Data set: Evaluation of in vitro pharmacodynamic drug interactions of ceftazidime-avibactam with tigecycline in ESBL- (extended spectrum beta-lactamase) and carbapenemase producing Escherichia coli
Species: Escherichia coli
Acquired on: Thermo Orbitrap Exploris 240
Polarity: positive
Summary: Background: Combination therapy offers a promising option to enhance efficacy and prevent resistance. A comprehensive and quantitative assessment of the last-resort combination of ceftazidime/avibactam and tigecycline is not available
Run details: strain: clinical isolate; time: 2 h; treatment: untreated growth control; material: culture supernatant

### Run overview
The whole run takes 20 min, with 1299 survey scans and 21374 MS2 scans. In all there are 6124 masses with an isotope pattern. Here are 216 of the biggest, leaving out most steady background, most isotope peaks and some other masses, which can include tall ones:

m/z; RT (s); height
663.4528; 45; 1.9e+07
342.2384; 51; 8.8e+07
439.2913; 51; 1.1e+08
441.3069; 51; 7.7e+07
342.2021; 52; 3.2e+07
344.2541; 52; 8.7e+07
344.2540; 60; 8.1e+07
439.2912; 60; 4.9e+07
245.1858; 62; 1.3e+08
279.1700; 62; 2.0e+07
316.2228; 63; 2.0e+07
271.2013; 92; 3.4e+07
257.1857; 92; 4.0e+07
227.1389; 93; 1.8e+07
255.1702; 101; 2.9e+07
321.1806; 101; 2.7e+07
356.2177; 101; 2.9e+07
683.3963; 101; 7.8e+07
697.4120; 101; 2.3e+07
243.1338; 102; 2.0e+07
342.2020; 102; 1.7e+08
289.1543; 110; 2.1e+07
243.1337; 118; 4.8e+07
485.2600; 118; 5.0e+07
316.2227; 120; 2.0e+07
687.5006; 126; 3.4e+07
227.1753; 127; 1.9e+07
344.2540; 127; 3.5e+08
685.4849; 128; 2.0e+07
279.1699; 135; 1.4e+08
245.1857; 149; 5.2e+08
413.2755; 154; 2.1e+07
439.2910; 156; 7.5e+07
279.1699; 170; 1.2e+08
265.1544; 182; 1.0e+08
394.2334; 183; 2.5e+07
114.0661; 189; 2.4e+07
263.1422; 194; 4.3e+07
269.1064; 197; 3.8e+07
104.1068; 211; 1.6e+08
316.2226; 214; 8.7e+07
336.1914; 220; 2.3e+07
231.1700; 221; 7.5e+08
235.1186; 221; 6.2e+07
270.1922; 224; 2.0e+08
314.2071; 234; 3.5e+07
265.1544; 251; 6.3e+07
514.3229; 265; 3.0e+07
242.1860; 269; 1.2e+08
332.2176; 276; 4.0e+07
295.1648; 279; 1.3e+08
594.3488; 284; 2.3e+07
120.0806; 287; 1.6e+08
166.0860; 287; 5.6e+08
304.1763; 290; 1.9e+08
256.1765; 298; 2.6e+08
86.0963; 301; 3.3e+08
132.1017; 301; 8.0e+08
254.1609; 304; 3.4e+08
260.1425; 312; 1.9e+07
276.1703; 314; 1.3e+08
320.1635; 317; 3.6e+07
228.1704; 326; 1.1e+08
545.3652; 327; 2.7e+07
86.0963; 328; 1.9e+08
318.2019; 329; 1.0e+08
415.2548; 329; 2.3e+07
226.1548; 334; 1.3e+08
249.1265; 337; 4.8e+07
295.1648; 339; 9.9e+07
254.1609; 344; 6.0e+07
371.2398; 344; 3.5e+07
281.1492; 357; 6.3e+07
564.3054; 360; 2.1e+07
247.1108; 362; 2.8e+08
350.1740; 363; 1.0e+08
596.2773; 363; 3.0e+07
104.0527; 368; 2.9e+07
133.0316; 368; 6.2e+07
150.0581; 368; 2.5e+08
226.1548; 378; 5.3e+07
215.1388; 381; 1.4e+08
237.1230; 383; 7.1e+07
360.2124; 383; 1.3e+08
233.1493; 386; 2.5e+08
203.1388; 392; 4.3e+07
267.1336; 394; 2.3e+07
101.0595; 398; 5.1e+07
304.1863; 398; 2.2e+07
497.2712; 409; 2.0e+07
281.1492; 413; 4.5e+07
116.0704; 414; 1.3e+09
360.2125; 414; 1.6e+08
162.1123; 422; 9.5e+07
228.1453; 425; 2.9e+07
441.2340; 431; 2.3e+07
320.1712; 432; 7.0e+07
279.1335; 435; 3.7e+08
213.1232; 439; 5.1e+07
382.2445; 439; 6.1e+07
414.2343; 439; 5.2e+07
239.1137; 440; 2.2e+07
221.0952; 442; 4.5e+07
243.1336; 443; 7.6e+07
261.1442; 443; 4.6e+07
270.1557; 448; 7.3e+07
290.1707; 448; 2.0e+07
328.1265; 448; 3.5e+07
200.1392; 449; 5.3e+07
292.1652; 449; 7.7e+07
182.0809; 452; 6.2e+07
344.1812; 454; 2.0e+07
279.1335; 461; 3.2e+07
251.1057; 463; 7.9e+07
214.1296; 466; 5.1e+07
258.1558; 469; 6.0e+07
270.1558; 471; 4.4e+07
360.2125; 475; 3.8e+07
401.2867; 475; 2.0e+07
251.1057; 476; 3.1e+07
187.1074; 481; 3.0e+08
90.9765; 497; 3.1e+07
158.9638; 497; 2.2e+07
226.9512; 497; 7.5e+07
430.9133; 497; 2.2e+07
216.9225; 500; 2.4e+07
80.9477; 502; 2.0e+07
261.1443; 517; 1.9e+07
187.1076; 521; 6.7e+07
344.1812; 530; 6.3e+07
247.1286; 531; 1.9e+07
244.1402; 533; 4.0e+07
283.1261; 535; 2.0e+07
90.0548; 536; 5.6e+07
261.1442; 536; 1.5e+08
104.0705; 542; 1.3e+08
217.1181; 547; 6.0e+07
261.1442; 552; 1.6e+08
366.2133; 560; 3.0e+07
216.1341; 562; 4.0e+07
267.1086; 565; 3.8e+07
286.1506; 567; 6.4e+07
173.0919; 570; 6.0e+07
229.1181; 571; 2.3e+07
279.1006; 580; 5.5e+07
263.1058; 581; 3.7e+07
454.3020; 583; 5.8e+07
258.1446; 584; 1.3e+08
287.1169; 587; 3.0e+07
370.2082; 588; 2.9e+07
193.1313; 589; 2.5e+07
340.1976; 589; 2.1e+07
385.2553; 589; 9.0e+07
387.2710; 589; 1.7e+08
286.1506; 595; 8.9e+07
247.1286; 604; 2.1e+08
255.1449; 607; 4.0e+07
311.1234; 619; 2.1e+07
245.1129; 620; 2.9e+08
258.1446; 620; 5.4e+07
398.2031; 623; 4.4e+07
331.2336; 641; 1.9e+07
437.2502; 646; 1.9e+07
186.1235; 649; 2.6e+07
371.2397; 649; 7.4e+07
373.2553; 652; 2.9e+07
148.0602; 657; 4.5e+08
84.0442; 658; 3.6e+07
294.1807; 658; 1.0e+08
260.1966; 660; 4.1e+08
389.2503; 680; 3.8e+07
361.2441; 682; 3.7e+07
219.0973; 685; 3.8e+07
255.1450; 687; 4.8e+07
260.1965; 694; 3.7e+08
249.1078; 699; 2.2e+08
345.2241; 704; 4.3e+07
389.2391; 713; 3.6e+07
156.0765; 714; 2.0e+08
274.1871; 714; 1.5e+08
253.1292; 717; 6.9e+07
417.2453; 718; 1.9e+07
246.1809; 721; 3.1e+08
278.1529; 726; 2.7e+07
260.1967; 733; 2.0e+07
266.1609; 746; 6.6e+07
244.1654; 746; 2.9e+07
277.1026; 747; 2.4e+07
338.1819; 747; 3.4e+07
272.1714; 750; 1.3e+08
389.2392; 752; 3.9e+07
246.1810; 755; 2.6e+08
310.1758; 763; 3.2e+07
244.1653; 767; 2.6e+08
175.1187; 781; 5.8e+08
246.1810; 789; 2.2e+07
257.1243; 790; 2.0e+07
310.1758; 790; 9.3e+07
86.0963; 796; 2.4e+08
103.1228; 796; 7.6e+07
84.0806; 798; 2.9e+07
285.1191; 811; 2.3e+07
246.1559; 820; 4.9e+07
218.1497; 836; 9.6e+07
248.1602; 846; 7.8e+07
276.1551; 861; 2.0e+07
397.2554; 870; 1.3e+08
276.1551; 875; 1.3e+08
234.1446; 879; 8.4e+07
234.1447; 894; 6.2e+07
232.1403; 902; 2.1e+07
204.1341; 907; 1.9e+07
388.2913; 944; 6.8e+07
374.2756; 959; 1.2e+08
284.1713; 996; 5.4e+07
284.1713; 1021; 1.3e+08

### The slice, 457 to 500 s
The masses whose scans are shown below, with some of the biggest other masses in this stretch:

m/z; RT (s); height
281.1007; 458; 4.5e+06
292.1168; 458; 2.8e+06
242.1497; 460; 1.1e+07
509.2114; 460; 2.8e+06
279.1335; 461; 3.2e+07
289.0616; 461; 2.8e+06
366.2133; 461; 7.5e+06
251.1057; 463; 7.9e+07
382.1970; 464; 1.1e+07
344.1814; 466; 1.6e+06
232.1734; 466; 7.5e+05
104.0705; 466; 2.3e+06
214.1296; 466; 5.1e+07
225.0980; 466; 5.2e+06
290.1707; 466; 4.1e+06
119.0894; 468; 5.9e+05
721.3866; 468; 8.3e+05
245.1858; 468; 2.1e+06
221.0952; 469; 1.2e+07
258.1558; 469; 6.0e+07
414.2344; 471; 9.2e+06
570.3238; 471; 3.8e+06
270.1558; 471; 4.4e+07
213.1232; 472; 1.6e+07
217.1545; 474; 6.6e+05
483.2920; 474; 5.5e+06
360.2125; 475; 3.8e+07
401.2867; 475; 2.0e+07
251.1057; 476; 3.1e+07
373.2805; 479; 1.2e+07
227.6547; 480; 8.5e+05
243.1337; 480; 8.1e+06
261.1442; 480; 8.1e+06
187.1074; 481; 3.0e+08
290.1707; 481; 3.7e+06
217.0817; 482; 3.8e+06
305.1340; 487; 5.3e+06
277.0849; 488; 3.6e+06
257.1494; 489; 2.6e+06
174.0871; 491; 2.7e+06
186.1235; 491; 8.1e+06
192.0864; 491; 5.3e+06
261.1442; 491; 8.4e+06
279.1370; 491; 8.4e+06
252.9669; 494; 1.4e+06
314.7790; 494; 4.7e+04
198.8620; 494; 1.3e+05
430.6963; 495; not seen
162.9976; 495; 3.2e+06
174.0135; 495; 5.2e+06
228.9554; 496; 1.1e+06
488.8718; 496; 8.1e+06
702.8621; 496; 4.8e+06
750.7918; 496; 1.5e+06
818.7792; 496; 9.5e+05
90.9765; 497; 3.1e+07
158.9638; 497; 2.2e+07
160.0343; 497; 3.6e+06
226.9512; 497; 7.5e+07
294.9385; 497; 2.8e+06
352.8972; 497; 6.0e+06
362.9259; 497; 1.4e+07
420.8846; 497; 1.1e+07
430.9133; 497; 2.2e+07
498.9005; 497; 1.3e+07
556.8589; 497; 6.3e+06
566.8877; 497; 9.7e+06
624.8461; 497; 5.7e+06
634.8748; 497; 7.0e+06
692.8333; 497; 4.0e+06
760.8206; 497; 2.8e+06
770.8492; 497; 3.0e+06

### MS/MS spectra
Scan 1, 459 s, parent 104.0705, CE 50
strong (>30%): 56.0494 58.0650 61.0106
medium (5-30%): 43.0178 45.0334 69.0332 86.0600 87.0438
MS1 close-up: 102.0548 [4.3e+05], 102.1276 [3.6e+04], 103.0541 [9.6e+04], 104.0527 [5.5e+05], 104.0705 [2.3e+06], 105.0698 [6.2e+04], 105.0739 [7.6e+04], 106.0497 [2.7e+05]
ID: Likely formula C4H9NO2 ([M+H]+, ion C4H10NO2+). (p = 0.86).
Peak formulas, by exact mass: 43.0178 C2H3O+ loss of C2H7NO; 45.0334 C2H5O+ loss of C2H5NO; 56.0494 C3H6N+ loss of CH4O2; 58.0650 C3H8N+ loss of CH2O2; 69.0332 C4H5O+ loss of H2O + NH3; 86.0600 C4H8NO+ loss of H2O; 87.0438 C4H7O2+ loss of NH3
Possible structures for C4H9NO2 [M+H]+ (probability): (3-aminooxetan-3-yl)methanol, NC1(CO)COC1: 0.11; other: 0.89

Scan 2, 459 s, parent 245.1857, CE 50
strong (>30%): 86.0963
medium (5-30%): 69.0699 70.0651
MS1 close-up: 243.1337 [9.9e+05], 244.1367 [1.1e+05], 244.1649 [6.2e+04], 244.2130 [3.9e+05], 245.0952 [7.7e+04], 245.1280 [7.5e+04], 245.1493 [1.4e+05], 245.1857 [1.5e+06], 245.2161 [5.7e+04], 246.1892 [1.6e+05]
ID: Tentatively H-Leu-Ile-OH, CCC(C)C(NC(=O)C(N)CC(C)C)C(=O)O or a related isomer (C12H24N2O3, [M+H]+). (p = 0.58).
Peak formulas, by exact mass: 69.0699 C5H9+ loss of C7H16N2O3; 70.0651 C4H8N+ loss of C8H17NO3; 86.0963 C5H12N+ loss of C7H13NO3

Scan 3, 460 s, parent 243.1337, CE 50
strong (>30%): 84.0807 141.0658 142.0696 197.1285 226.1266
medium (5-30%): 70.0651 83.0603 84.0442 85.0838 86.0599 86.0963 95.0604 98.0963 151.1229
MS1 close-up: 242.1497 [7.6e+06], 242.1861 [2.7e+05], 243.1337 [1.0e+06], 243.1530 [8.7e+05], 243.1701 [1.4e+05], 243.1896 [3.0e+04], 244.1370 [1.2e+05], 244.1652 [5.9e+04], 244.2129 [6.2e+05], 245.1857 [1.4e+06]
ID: Likely formula C11H18N2O4 ([M+H]+, ion C11H19N2O4+). (p = 0.91) Likely class: Carboxylic acids and derivatives. The spectrum may be mixed.
Peak formulas, by exact mass: 70.0651 C4H8N+ loss of C7H11NO4; 83.0603 C4H7N2+ loss of C7H12O4; 84.0442 C4H6NO+ loss of C7H13NO3; 84.0807 C5H10N+ loss of C6H9NO4; 86.0599 C4H8NO+ loss of C7H11NO3; 86.0963 C5H12N+ loss of C6H7NO4; 95.0604 C5H7N2+ loss of C6H12O4; 98.0963 C6H12N+ loss of C5H7NO4; 141.0658 C6H9N2O2+ loss of C5H10O2; 151.1229 C9H15N2+ loss of C2H4O4; 197.1285 C10H17N2O2+ loss of CH2O2

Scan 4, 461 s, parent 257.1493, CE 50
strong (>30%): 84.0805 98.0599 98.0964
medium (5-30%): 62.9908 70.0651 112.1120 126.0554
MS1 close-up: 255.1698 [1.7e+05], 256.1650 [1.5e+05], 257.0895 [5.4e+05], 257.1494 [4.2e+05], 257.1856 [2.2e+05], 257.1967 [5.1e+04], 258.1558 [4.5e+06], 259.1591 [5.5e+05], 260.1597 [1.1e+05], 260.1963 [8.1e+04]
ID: Likely formula C12H20N2O4 ([M+H]+, ion C12H21N2O4+). (p = 0.76) The spectrum may be mixed.
Peak formulas, by exact mass: 70.0651 C4H8N+ loss of C8H13NO4; 84.0805 C5H10N+ loss of C7H11NO4; 98.0599 C5H8NO+ loss of C7H13NO3; 98.0964 C6H12N+ loss of C6H9NO4; 112.1120 C7H14N+ loss of C5H7NO4; 126.0554 C6H8NO2+ loss of C6H13NO2
Possible structures for C12H20N2O4 [M+H]+ (probability): CCC(C)C(NC(=O)CN1CCCC1=O)C(=O)O: 0.10; CC(C)CC(NC(=O)C1CCCN1C=O)C(=O)O (in silico): 0.06; CCC(C)C(NC(=O)C1CCCN1C=O)C(=O)O (in silico): 0.05; CC(C)CC(NC(=O)CN1CCCC1=O)C(=O)O: 0.03; other: 0.76

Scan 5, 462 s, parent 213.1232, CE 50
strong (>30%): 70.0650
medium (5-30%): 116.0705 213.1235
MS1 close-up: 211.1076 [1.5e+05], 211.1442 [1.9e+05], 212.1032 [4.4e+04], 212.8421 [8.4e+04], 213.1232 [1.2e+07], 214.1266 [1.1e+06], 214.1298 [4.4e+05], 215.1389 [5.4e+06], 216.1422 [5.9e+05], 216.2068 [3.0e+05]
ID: Tentatively Pro-Pro, O=C(O)C1CCCN1C(=O)C1CCCN1 or a related isomer (C10H16N2O3, [M+H]+). (p = 0.60).
Peak formulas, by exact mass: 70.0650 C4H8N+ loss of C6H9NO3; 116.0705 C5H10NO2+ loss of C5H7NO; 213.1235 precursor

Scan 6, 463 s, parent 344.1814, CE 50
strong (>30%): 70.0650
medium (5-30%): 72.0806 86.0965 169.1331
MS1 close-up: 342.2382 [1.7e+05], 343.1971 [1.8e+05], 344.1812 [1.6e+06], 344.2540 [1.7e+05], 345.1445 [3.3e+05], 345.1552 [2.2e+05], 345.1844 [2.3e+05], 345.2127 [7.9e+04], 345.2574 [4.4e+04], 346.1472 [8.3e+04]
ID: Likely Pro-Val-Glu, CC(C)C(NC(=O)C1CCCN1)C(=O)NC(CCC(=O)O)C(=O)O or a close isomer (C15H25N3O6, [M+H]+). (p = 0.72).
Peak formulas, by exact mass: 70.0650 C4H8N+; 72.0806 C4H10N+; 86.0965 C5H12N+; 169.1331 C9H17N2O+ loss of C6H9NO5

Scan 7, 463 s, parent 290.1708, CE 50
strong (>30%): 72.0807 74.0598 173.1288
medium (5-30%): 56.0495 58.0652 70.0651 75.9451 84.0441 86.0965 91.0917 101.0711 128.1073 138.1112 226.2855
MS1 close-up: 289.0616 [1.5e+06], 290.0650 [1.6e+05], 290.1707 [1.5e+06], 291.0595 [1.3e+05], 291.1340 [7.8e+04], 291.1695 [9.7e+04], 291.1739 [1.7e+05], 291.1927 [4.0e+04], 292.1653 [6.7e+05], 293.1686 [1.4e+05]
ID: Tentatively Thr-Val-Ala, CC(NC(=O)C(NC(=O)C(N)C(C)O)C(C)C)C(=O)O or a related isomer (C12H23N3O5, [M+H]+). (p = 0.61).
Peak formulas, by exact mass: 56.0495 C3H6N+; 58.0652 C3H8N+; 70.0651 C4H8N+; 72.0807 C4H10N+; 74.0598 C3H8NO+; 84.0441 C4H6NO+; 86.0965 C5H12N+; 101.0711 C4H9N2O+ loss of C8H15NO4; 128.1073 C7H14NO+ loss of C5H10N2O4; 173.1288 C8H17N2O2+ loss of C4H7NO3

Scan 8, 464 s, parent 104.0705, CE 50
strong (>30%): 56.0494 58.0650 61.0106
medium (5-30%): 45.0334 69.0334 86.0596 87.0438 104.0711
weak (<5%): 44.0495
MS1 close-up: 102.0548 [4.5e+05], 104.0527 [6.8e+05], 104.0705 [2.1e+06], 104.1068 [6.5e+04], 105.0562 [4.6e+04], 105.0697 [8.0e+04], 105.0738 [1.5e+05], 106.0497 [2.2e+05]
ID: Likely formula C4H9NO2 ([M+H]+, ion C4H10NO2+). (p = 0.85).
Peak formulas, by exact mass: 44.0495 C2H6N+ loss of C2H4O2; 45.0334 C2H5O+ loss of C2H5NO; 56.0494 C3H6N+ loss of CH4O2; 58.0650 C3H8N+ loss of CH2O2; 69.0334 C4H5O+ loss of H2O + NH3; 86.0596 C4H8NO+ loss of H2O; 87.0438 C4H7O2+ loss of NH3; 104.0711 precursor
Possible structures for C4H9NO2 [M+H]+ (probability): (3-aminooxetan-3-yl)methanol, NC1(CO)COC1: 0.11; other: 0.89

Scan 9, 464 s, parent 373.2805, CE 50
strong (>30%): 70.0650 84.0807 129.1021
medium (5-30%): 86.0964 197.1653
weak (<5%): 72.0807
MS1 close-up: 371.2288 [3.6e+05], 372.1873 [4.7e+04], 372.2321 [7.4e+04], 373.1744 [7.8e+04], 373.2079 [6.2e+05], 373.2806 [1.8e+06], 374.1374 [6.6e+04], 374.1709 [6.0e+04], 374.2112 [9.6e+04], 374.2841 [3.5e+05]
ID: Tentatively Leu-Lys-Leu, CC(C)CC(N)C(=O)NC(CCCCN)C(=O)NC(CC(C)C)C(=O)O or a related isomer (C18H36N4O4, [M+H]+). (p = 0.52). Likely class: Polypeptides.
Peak formulas, by exact mass: 70.0650 C4H8N+; 72.0807 C4H10N+; 84.0807 C5H10N+; 86.0964 C5H12N+; 129.1021 C6H13N2O+; 197.1653 C11H21N2O+ loss of C7H16N2O3

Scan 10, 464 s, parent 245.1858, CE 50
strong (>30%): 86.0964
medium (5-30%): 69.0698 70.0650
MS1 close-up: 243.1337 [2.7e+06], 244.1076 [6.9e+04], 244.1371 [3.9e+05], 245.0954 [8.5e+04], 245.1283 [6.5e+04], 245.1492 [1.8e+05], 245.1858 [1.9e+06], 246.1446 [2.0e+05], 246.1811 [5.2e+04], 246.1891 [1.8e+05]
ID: Tentatively H-Leu-Ile-OH, CCC(C)C(NC(=O)C(N)CC(C)C)C(=O)O or a related isomer (C12H24N2O3, [M+H]+). (p = 0.58).
Peak formulas, by exact mass: 69.0698 C5H9+ loss of C7H16N2O3; 70.0650 C4H8N+ loss of C8H17NO3; 86.0964 C5H12N+ loss of C7H13NO3

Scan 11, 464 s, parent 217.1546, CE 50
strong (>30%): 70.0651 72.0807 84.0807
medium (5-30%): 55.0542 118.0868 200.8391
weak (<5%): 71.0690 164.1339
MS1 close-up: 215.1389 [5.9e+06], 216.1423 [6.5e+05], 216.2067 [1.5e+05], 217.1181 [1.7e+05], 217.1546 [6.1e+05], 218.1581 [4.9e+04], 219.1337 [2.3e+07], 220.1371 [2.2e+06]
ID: Likely formula C10H20N2O3 ([M+H]+, ion C10H21N2O3+). (p = 0.87).
Peak formulas, by exact mass: 55.0542 C4H7+ loss of C6H14N2O3; 70.0651 C4H8N+ loss of C6H13NO3; 72.0807 C4H10N+ loss of C6H11NO3; 84.0807 C5H10N+ loss of C5H11NO3; 118.0868 C5H12NO2+ loss of C5H9NO
Possible structures for C10H20N2O3 [M+H]+ (probability): Valylvaline, CC(C)C(N)C(=O)NC(C(=O)O)C(C)C: 0.13; other: 0.87

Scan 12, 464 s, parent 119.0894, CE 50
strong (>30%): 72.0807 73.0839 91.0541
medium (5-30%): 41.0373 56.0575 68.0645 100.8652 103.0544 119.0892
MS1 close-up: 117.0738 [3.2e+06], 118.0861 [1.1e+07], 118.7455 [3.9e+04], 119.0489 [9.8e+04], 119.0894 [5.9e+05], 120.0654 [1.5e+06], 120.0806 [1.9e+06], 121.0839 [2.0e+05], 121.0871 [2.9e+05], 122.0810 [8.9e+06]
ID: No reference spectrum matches. No formula scored well. Neutral losses: CH2O2 to 73.0839.

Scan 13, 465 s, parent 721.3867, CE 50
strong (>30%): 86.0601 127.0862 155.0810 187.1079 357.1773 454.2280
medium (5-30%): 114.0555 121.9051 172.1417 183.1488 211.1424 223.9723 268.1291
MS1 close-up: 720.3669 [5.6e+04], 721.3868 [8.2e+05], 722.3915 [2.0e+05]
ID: Likely formula C33H52N8O10 ([M+H]+, ion C33H53N8O10+). (p = 0.75). Likely class: Polypeptides.
Peak formulas, by exact mass: 86.0601 C4H8NO+; 114.0555 C5H8NO2+; 127.0862 C6H11N2O+; 155.0810 C7H11N2O2+; 183.1488 C10H19N2O+; 187.1079 C8H15N2O3+; 211.1424 C9H17N5O+•; 268.1291 C12H18N3O4+
Possible structures for C33H52N8O10 [M+H]+ (probability): CC(C)CC(NC(=O)C1CCCN1)C(=O)NCC(=O)N1CCCC1C(=O)N1CC(O)CC1C(=O)NCC(=O)N1CCCC1C(=O)NC(C)C(=O)O (in silico): 0.12; CCC(C)C(NC(=O)C1CCCN1)C(=O)NCC(=O)N1CCCC1C(=O)N1CC(O)CC1C(=O)NCC(=O)N1CCCC1C(=O)NC(C)C(=O)O (in silico): 0.03; other: 0.85

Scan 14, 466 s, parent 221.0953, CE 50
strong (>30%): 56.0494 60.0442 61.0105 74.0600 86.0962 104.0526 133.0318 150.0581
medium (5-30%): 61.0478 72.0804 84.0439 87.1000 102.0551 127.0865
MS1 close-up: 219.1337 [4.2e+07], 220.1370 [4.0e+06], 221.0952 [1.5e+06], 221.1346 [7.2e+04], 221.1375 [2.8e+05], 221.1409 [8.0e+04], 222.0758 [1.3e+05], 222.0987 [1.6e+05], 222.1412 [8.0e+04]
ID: Likely Alanyl-methionine, CSCCC(NC(=O)C(C)N)C(=O)O or a close isomer (C8H16N2O3S, [M+H]+). (p = 0.74). Likely class: Carboxylic acids and derivatives.
Peak formulas, by exact mass: 56.0494 C3H6N+ loss of C5H11NO3S; 60.0442 C2H6NO+ loss of C6H11NO2S; 61.0105 C2H5S+ loss of C6H12N2O3; 72.0804 C4H10N+ loss of C4H7NO3S; 74.0600 C3H8NO+ loss of C5H9NO2S; 84.0439 C4H6NO+ loss of C4H11NO2S; 86.0962 C5H12N+ loss of C3H5NO3S; 102.0551 C4H8NO2+ loss of C4H9NOS; 104.0526 C4H10NS+ loss of C4H7NO3; 127.0865 C6H11N2O+ loss of C2H6O2S; 133.0318 C5H9O2S+ loss of C3H8N2O; 150.0581 C5H12NO2S+ loss of C3H5NO

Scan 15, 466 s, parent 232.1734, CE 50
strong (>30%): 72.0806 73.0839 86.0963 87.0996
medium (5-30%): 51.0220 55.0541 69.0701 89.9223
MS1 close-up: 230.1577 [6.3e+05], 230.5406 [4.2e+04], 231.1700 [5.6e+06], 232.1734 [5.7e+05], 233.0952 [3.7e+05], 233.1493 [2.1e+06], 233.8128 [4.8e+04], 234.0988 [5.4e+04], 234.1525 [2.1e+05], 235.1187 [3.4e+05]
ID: Tentatively ValylIsoleucine, CCC(C)C(NC(=O)C(N)C(C)C)C(=O)O or a related isomer (C11H22N2O3, [M+H]+). (p = 0.51) Likely class: Carboxylic acids and derivatives. What was isolated is the M+1 isotope of that ion.

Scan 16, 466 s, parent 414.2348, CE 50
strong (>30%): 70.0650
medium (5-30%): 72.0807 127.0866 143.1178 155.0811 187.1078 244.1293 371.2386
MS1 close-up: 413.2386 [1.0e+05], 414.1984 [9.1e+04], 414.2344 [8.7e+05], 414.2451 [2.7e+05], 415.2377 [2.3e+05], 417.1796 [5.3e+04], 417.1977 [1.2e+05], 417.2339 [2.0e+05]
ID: Tentatively CC(N)C(=O)NC(C(=O)NCC(=O)N1CCCC1C(=O)NC(C)C(=O)O)C(C)C or a related isomer (C18H31N5O6, [M+H]+). (p = 0.51). Likely class: Polypeptides.
Peak formulas, by exact mass: 70.0650 C4H8N+; 72.0807 C4H10N+; 127.0866 C6H11N2O+; 143.1178 C7H15N2O+; 155.0811 C7H11N2O2+; 187.1078 C8H15N2O3+; 244.1293 C10H18N3O4+ loss of C8H14N2O2
Possible structures for C18H31N5O6 [M+H]+ (probability): CC(N)C(=O)NC(C(=O)NCC(=O)N1CCCC1C(=O)NC(C)C(=O)O)C(C)C: 0.39; CC(NC(=O)C1CCCN1C(=O)CNC(=O)C(C)NC(=O)C(N)C(C)C)C(=O)O (in silico): 0.03; other: 0.58

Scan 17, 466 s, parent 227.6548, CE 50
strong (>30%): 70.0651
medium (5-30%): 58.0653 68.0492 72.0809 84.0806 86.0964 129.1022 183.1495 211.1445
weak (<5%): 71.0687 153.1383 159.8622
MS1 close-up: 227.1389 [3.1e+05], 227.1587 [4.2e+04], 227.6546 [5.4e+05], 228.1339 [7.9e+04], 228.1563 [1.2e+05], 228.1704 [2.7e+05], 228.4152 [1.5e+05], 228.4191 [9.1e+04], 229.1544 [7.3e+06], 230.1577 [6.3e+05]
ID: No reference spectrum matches. No formula scored well.

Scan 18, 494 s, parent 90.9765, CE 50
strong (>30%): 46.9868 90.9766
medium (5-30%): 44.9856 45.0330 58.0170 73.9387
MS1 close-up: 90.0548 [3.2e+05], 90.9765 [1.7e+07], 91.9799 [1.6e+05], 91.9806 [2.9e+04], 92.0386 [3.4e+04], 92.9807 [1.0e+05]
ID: Likely salt cluster ion. (p = 0.65)

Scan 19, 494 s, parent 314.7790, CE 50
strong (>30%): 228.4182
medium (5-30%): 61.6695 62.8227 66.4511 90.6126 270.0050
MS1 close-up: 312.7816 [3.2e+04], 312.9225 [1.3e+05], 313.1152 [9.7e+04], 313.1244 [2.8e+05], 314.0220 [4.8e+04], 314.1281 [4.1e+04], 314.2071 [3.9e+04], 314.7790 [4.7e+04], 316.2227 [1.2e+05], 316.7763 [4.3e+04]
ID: Likely inorganic or metal-containing ion. This scan alone may not settle the call. (p = 0.78)

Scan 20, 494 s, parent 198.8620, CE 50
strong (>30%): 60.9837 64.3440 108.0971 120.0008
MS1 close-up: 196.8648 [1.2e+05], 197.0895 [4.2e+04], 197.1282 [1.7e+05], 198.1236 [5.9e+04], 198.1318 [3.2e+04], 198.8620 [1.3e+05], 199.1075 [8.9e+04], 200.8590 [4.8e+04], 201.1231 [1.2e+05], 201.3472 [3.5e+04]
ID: Likely inorganic or metal-containing ion. This scan alone may not settle the call. (p = 0.78)

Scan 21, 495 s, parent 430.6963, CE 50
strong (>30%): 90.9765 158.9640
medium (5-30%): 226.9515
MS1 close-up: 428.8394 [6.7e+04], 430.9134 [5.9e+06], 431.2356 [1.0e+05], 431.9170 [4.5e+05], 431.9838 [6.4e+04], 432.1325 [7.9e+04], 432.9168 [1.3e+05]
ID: Likely inorganic or metal-containing ion. (p = 0.80)

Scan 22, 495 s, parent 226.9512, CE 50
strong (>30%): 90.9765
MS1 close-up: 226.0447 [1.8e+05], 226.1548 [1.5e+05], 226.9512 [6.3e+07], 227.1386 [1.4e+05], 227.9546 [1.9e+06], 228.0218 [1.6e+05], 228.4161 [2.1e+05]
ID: Likely salt cluster ion. (p = 0.65)

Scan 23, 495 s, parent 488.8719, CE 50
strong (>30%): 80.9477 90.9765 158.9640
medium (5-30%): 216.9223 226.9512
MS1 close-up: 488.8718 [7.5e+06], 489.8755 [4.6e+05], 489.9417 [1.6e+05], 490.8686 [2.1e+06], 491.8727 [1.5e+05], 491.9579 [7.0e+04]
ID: Likely inorganic or metal-containing ion. (p = 0.80)

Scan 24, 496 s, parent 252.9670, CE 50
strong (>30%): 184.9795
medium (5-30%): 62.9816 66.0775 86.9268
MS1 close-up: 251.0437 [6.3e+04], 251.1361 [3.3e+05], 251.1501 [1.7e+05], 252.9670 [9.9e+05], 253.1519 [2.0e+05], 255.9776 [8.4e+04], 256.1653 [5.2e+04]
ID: Likely inorganic or metal-containing ion. (p = 0.65)

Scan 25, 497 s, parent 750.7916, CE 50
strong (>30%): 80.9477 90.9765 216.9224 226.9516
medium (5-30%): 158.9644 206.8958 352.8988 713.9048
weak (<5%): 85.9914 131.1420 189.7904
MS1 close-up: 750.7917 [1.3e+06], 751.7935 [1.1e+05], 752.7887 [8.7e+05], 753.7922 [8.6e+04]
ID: Probably not a sample metabolite as such: salt cluster ion, C9H9O18Cl2Na12+. (p = 0.92)

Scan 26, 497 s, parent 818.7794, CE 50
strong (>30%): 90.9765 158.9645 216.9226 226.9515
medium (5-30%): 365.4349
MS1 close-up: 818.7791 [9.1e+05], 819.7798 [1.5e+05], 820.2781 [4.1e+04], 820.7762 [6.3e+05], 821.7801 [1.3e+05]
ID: Probably not a sample metabolite as such: salt cluster ion, C10H10O20Cl2Na13+. (p = 0.88)

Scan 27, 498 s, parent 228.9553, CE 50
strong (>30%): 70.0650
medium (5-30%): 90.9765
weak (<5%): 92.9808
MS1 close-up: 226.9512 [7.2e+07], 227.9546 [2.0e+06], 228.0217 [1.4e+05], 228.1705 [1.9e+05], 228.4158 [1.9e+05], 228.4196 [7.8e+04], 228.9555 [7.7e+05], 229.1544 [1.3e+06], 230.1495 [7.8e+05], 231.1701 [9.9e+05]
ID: Likely inorganic or metal-containing ion. This scan alone may not settle the call. (p = 0.78) The spectrum may be mixed.

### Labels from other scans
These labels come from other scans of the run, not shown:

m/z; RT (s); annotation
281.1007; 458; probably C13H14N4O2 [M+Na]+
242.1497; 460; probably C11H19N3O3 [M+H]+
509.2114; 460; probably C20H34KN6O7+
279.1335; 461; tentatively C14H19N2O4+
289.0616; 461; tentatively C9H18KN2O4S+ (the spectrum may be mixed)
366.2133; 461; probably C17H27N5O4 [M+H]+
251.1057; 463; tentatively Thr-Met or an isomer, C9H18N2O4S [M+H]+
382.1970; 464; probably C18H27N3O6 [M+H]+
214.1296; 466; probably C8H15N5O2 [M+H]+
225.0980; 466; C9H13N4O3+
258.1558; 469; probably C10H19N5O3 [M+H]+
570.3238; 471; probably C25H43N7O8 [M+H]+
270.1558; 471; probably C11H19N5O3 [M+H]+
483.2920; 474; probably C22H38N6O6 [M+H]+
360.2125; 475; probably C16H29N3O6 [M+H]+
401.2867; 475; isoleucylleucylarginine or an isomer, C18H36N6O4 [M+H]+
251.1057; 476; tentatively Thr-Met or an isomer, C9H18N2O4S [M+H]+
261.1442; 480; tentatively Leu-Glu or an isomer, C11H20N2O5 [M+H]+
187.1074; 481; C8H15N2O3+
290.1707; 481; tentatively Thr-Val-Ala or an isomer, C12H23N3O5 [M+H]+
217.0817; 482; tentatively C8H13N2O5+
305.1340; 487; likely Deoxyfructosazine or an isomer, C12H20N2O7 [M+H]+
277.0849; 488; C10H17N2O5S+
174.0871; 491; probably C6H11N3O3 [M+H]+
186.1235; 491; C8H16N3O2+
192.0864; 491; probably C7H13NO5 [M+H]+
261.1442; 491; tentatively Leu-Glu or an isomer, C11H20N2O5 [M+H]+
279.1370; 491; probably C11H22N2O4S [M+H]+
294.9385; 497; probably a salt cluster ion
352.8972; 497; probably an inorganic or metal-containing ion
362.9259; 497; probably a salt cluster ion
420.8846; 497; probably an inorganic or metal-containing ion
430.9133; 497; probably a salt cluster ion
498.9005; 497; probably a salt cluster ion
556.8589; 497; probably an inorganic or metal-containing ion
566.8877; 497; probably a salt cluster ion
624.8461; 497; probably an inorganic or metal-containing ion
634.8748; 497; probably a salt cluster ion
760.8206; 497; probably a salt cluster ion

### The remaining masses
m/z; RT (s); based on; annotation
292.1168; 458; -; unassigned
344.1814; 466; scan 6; likely Pro-Val-Glu or an isomer, C15H25N3O6 [M+H]+
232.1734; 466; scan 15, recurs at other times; perhaps an isotope peak of C11H23N2O3+ (perhaps background, or a peak's tail)
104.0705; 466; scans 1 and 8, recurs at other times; probably C4H9NO2 [M+H]+ (perhaps background, or a peak's tail)
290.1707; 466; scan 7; tentatively Thr-Val-Ala or an isomer, C12H23N3O5 [M+H]+
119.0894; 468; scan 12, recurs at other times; unassigned (perhaps background, or a peak's tail)
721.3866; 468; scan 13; probably C33H52N8O10 [M+H]+
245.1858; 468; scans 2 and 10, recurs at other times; tentatively H-Leu-Ile-OH or an isomer, C12H24N2O3 [M+H]+ (perhaps background, or a peak's tail)
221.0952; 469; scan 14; likely Alanyl-methionine or an isomer, C8H16N2O3S [M+H]+
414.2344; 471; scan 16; tentatively CC(N)C(=O)NC(C(=O)NCC(=O)N1CCCC1C(=O)NC(C)C(=O)O)C(C)C or an isomer, C18H31N5O6 [M+H]+
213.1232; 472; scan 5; tentatively Pro-Pro or an isomer, C10H16N2O3 [M+H]+
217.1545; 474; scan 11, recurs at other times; probably C10H20N2O3 [M+H]+ (perhaps background, or a peak's tail)
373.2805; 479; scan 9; tentatively Leu-Lys-Leu or an isomer, C18H36N4O4 [M+H]+
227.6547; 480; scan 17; unassigned
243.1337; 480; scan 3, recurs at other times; probably C11H18N2O4 [M+H]+ (the spectrum may be mixed) (perhaps background, or a peak's tail)
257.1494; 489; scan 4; probably C12H20N2O4 [M+H]+ (the spectrum may be mixed)
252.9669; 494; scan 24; probably an inorganic or metal-containing ion
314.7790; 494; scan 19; probably an inorganic or metal-containing ion
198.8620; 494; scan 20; probably an inorganic or metal-containing ion
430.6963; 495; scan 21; probably an inorganic or metal-containing ion (not in the survey scan, so doubtful)
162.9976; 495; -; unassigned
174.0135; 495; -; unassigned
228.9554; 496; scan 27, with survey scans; probably an isotope peak of 226.9512
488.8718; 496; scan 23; probably an inorganic or metal-containing ion
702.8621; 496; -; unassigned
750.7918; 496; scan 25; probably a salt cluster ion
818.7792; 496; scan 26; probably a salt cluster ion
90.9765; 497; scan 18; probably a salt cluster ion
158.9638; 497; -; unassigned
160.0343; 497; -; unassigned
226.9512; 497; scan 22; probably a salt cluster ion
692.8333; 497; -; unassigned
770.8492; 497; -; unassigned